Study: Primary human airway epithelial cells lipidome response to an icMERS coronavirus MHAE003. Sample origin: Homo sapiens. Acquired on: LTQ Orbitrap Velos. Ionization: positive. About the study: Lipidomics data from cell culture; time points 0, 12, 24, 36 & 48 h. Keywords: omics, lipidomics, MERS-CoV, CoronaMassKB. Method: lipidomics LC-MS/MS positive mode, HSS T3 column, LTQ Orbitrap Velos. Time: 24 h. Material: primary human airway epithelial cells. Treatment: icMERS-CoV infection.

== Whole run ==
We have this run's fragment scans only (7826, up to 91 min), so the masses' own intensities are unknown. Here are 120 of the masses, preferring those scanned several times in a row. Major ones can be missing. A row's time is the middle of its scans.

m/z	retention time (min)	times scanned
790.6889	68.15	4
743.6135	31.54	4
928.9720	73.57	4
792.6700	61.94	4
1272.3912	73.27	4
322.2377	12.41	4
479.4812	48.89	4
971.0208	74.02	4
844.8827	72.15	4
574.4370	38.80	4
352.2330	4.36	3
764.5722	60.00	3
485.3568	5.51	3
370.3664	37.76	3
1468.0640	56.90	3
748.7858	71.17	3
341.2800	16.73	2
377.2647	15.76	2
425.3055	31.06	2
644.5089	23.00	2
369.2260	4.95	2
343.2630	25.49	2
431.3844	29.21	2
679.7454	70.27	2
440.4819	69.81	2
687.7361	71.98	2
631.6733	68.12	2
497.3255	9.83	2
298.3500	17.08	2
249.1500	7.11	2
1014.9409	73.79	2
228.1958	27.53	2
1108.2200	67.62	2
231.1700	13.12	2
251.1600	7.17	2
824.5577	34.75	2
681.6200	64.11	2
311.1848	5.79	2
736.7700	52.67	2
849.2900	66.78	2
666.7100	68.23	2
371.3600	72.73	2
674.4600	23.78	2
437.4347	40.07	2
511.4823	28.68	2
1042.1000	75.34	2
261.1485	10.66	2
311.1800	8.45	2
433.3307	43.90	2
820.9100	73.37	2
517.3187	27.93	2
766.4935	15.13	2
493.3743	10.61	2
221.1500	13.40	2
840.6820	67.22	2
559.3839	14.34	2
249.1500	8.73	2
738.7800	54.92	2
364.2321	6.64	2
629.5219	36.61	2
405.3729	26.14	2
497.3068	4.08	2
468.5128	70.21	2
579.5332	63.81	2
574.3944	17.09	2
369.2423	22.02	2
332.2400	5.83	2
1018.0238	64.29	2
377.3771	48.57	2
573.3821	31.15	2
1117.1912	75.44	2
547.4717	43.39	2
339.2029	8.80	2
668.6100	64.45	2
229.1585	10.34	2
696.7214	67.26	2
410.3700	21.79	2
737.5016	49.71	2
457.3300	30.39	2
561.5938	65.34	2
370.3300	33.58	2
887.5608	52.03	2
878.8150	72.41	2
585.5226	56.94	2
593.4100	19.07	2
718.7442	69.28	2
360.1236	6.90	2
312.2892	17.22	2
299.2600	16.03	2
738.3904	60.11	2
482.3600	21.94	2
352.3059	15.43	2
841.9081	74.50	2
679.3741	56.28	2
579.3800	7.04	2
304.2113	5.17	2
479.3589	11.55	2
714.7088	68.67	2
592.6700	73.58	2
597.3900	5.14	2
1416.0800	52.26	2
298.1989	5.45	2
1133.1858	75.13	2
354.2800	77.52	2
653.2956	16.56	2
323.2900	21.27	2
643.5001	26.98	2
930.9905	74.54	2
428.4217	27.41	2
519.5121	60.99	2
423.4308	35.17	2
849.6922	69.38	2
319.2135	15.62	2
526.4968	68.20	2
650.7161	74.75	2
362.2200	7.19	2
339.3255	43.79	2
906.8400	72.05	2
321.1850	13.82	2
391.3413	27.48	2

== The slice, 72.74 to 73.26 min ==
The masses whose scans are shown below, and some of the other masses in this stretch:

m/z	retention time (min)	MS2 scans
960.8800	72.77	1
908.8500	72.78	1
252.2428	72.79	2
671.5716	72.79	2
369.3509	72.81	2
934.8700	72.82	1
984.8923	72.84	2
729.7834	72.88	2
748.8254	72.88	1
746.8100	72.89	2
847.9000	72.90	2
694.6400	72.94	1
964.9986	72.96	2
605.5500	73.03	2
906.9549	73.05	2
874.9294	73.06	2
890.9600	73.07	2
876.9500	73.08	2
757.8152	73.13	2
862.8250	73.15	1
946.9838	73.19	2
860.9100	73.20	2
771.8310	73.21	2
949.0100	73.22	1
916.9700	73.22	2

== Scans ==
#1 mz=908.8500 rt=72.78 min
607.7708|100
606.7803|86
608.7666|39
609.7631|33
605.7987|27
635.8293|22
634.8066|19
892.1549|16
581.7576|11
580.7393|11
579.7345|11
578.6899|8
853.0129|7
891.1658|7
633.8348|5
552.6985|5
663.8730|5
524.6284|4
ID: Ion formula probably C57H112NO6+. What was isolated is the M+2 isotope of that ion.

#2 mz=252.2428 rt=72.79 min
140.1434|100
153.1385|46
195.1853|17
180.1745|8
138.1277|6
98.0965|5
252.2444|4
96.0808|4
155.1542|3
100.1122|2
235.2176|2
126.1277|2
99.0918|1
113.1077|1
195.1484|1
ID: Likely formula C15H29N3 ([M+H]+, ion C15H30N3+). Estimated probability 0.98.
Annotated peaks:
  252.2444 C15H30N3+ (precursor)
  195.1853 C12H23N2+ (loss of C3H7N)
  180.1745 C12H22N+ (loss of C3H8N2)
  153.1385 C9H17N2+ (loss of C6H13N)
  140.1434 C9H18N+
  138.1277 C9H16N+
  98.0965 C6H12N+

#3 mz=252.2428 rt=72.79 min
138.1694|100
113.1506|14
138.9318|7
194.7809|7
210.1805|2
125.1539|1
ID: The ion is C15H30N3+. A better scan would help confirm this. Much of the strong signal is not assigned to this ion.

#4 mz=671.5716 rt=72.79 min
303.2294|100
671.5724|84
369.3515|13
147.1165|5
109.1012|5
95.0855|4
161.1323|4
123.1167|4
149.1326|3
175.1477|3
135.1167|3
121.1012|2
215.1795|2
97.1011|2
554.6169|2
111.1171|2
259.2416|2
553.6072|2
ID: A weak lead: CE 18:2, C45H76O2, [M+Na]+. Estimated probability 0.58.
Annotated peaks:
  671.5724 C45H76NaO2+ (precursor)
  303.2294 C18H32NaO2+
  161.1323 C12H17+
  147.1165 C11H15+
  109.1012 C8H13+
  95.0855 C7H11+

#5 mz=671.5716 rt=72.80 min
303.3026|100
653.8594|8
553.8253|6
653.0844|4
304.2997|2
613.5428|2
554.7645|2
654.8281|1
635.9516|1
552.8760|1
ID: A weak lead: CE 18:2, C45H76O2, [M+Na]+. A better scan would help confirm this. Estimated probability 0.54.

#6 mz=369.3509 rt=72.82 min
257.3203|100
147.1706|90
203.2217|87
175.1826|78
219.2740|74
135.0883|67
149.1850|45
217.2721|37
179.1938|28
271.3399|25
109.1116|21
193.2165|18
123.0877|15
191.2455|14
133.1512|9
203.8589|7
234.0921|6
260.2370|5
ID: The ion is C27H45+. A better scan would help confirm this. Much of the strong signal is not assigned to this ion.

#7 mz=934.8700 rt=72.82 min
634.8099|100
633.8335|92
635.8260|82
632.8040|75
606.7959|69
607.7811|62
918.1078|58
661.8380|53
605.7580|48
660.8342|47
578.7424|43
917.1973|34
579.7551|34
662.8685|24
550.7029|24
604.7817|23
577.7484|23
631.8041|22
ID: Ion formula probably C59H114NO6+. What was isolated is the M+2 isotope of that ion.

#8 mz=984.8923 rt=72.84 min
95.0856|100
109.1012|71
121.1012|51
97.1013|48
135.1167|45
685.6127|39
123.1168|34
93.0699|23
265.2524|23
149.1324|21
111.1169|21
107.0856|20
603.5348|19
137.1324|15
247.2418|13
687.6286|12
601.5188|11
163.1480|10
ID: triacylglycerol; TG 60:4; C63H114O6; [M+NH4]+.
Annotated peaks:
  687.6286 C45H83O4+
  685.6127 C45H81O4+
  603.5348 C39H71O4+
  601.5188 C39H69O4+
  265.2524 C18H33O+
  247.2418 C18H31+
  163.1480 C12H19+
  149.1324 C11H17+
  137.1324 C10H17+
  135.1167 C10H15+
  123.1168 C9H15+
  121.1012 C9H13+
  111.1169 C8H15+
  109.1012 C8H13+
  107.0856 C8H11+
  97.1013 C7H13+
  95.0856 C7H11+
  93.0699 C7H9+

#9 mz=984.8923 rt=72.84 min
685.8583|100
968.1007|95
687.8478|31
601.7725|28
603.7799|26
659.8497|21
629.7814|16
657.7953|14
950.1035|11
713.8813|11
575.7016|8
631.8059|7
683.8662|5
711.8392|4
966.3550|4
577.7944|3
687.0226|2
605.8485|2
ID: Ion formula probably C63H118NO6+.

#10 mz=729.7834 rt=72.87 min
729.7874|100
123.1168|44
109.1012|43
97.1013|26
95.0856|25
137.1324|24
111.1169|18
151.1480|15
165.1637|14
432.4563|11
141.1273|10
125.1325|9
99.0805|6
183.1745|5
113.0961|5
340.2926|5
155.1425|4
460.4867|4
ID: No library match. Candidate ion formulas, none certain: C51H101O+ 0.87. Top candidate: [M+H]+ of C51H100O. Under C51H101O+: assigned ions: 183.1745 C12H23O+, 165.1637 C12H21+, 155.1425 C10H19O+, 151.1480 C11H19+, 141.1273 C9H17O+, 137.1324 C10H17+, 125.1325 C9H17+, 123.1168 C9H15+, 113.0961 C7H13O+, 111.1169 C8H15+, 109.1012 C8H13+, 99.0805 C6H11O+, 97.1013 C7H13+, 95.0856 C7H11+.

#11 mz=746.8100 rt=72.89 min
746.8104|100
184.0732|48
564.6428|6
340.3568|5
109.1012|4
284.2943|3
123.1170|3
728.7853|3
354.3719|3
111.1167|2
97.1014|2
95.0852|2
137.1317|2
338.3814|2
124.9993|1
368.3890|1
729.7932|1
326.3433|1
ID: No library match. No confident formula. Low-mass fragments fit 123.1170 C9H15+, 111.1167 C8H15+, 109.1012 C8H13+, 97.1014 C7H13+.

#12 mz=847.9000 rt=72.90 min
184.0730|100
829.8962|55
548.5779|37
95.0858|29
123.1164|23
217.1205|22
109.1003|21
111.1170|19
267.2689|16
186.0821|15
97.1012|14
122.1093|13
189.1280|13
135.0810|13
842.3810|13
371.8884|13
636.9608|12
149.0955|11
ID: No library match. No confident formula. Low-mass fragments fit 135.0810 C9H11O+, 123.1164 C9H15+, 111.1170 C8H15+, 97.1012 C7H13+, 95.0858 C7H11+.

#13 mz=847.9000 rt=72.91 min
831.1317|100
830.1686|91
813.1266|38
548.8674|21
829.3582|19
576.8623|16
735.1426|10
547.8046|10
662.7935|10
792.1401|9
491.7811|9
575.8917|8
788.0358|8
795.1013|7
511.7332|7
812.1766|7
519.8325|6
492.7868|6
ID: Ion formula probably C57H116NO2+. What was isolated is the M+1 isotope of that ion.

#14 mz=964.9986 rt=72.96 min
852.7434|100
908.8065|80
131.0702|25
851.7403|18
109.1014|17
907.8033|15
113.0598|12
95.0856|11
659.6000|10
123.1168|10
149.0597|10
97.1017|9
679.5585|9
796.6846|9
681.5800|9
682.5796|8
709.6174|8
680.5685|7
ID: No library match. No confident formula. Low-mass fragments fit 123.1168 C9H15+, 109.1014 C8H13+, 97.1017 C7H13+, 95.0856 C7H11+.

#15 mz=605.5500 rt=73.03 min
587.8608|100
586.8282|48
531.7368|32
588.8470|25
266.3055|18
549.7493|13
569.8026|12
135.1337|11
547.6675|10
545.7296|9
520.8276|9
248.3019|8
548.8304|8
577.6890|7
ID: Likely inorganic or metal-containing ion. Estimated probability 0.65.

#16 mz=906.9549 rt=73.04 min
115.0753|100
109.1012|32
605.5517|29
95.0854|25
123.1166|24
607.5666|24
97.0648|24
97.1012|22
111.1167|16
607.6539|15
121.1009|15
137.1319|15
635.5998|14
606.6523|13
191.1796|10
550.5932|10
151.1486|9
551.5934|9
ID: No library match. No confident formula. Low-mass fragments fit 151.1486 C11H19+, 137.1319 C10H17+, 123.1166 C9H15+, 121.1009 C9H13+, 111.1167 C8H15+, 109.1012 C8H13+, 97.1012 C7H13+, 95.0854 C7H11+.

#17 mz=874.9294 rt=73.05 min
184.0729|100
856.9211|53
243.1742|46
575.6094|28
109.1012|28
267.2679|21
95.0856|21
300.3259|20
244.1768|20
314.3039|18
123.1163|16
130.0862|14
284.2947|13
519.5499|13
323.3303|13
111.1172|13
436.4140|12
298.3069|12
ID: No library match. No confident formula. Precursor loses H2O to 856.9211. Low-mass fragments fit 123.1163 C9H15+, 111.1172 C8H15+, 109.1012 C8H13+, 95.0856 C7H11+.

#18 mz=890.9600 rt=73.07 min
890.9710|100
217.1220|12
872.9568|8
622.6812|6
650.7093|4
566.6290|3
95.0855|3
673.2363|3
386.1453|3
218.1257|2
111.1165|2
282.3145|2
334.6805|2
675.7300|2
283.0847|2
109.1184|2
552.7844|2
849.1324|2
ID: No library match. No confident formula. Low-mass fragments fit 111.1165 C8H15+, 95.0855 C7H11+.

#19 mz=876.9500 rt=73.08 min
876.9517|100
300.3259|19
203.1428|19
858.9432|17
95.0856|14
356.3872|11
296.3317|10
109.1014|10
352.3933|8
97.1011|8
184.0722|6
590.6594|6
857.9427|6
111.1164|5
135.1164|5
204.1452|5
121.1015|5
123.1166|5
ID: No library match. No confident formula. Precursor loses H2O to 858.9432. Low-mass fragments fit 135.1164 C10H15+, 123.1166 C9H15+, 121.1015 C9H13+, 111.1164 C8H15+, 109.1014 C8H13+, 97.1011 C7H13+, 95.0856 C7H11+.

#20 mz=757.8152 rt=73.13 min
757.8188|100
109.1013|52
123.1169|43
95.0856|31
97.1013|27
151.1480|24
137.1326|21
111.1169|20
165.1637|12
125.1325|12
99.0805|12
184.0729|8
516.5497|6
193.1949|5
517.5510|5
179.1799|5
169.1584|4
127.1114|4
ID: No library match. Candidate ion formulas, none certain: C53H105O+ 0.51. Top candidate: [M+H]+ of C53H104O. Under C53H105O+: fragment formulas: 193.1949 C14H25+, 179.1799 C13H23+, 169.1584 C11H21O+, 165.1637 C12H21+, 151.1480 C11H19+, 137.1326 C10H17+, 127.1114 C8H15O+, 125.1325 C9H17+, 123.1169 C9H15+, 111.1169 C8H15+, 109.1013 C8H13+, 99.0805 C6H11O+, 97.1013 C7H13+, 95.0856 C7H11+.

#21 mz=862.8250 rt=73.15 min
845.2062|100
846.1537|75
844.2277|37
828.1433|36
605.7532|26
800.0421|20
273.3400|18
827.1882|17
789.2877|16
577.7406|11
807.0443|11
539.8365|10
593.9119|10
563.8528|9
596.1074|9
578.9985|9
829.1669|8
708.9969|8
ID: Ion formula probably C55H108NO5+. A better scan would help confirm this.

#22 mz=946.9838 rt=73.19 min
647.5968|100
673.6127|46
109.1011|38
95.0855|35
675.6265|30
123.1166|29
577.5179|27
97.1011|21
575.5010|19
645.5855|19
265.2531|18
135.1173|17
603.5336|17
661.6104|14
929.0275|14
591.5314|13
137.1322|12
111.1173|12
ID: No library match. No confident formula. Low-mass fragments fit 137.1322 C10H17+, 135.1173 C10H15+, 123.1166 C9H15+, 111.1173 C8H15+, 109.1011 C8H13+, 97.1011 C7H13+, 95.0855 C7H11+.

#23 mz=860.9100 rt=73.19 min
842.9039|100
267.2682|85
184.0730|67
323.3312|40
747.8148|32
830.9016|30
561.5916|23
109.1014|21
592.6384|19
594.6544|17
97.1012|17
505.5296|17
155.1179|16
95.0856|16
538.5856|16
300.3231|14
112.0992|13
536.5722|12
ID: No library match. No confident formula. Precursor loses H2O to 842.9039, CH2O to 830.9016. Low-mass fragments fit 109.1014 C8H13+, 97.1012 C7H13+, 95.0856 C7H11+.

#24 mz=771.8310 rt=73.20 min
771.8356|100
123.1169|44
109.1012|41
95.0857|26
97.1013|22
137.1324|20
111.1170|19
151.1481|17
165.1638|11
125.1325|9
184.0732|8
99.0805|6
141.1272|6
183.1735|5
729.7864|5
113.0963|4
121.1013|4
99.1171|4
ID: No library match. No confident formula. Precursor loses C3H6 to 729.7864. Low-mass fragments fit 165.1638 C12H21+, 151.1481 C11H19+, 137.1324 C10H17+, 125.1325 C9H17+, 123.1169 C9H15+, 121.1013 C9H13+, 113.0963 C7H13O+, 111.1170 C8H15+, 109.1012 C8H13+, 99.1171 C7H15+, 97.1013 C7H13+, 95.0857 C7H11+.

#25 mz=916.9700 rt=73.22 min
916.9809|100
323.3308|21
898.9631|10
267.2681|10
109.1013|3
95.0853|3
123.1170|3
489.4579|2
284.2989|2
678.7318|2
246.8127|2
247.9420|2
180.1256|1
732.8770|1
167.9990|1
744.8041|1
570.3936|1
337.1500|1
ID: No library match. No confident formula. Precursor loses H2O to 898.9631. Low-mass fragments fit 123.1170 C9H15+, 109.1013 C8H13+, 95.0853 C7H11+.

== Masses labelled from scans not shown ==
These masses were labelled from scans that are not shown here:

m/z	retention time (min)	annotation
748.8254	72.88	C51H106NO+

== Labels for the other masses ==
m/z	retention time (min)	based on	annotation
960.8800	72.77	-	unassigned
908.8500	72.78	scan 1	perhaps an isotope peak of C57H112NO6+
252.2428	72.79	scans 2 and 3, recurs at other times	probably C15H29N3 [M+H]+ (perhaps background, or a peak's tail)
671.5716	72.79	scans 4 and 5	tentatively CE 18:2, C45H76O2 [M+Na]+
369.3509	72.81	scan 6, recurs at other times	probably C27H45+ (the spectrum may be mixed) (perhaps background, or a peak's tail)
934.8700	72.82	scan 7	perhaps an isotope peak of C59H114NO6+
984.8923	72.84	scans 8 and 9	TG 60:4, C63H114O6 [M+NH4]+
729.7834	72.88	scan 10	unassigned
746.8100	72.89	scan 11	unassigned
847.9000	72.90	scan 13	perhaps an isotope peak of C57H116NO2+
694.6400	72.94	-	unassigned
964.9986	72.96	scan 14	unassigned
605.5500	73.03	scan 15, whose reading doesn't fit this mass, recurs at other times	unassigned (perhaps background, or a peak's tail)
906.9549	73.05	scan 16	unassigned
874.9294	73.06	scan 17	unassigned
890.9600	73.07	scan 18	unassigned
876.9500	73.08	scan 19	unassigned
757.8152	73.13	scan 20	unassigned
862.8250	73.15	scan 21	tentatively C55H108NO5+
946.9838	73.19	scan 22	unassigned
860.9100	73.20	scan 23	unassigned
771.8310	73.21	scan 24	unassigned
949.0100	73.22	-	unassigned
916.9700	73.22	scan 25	unassigned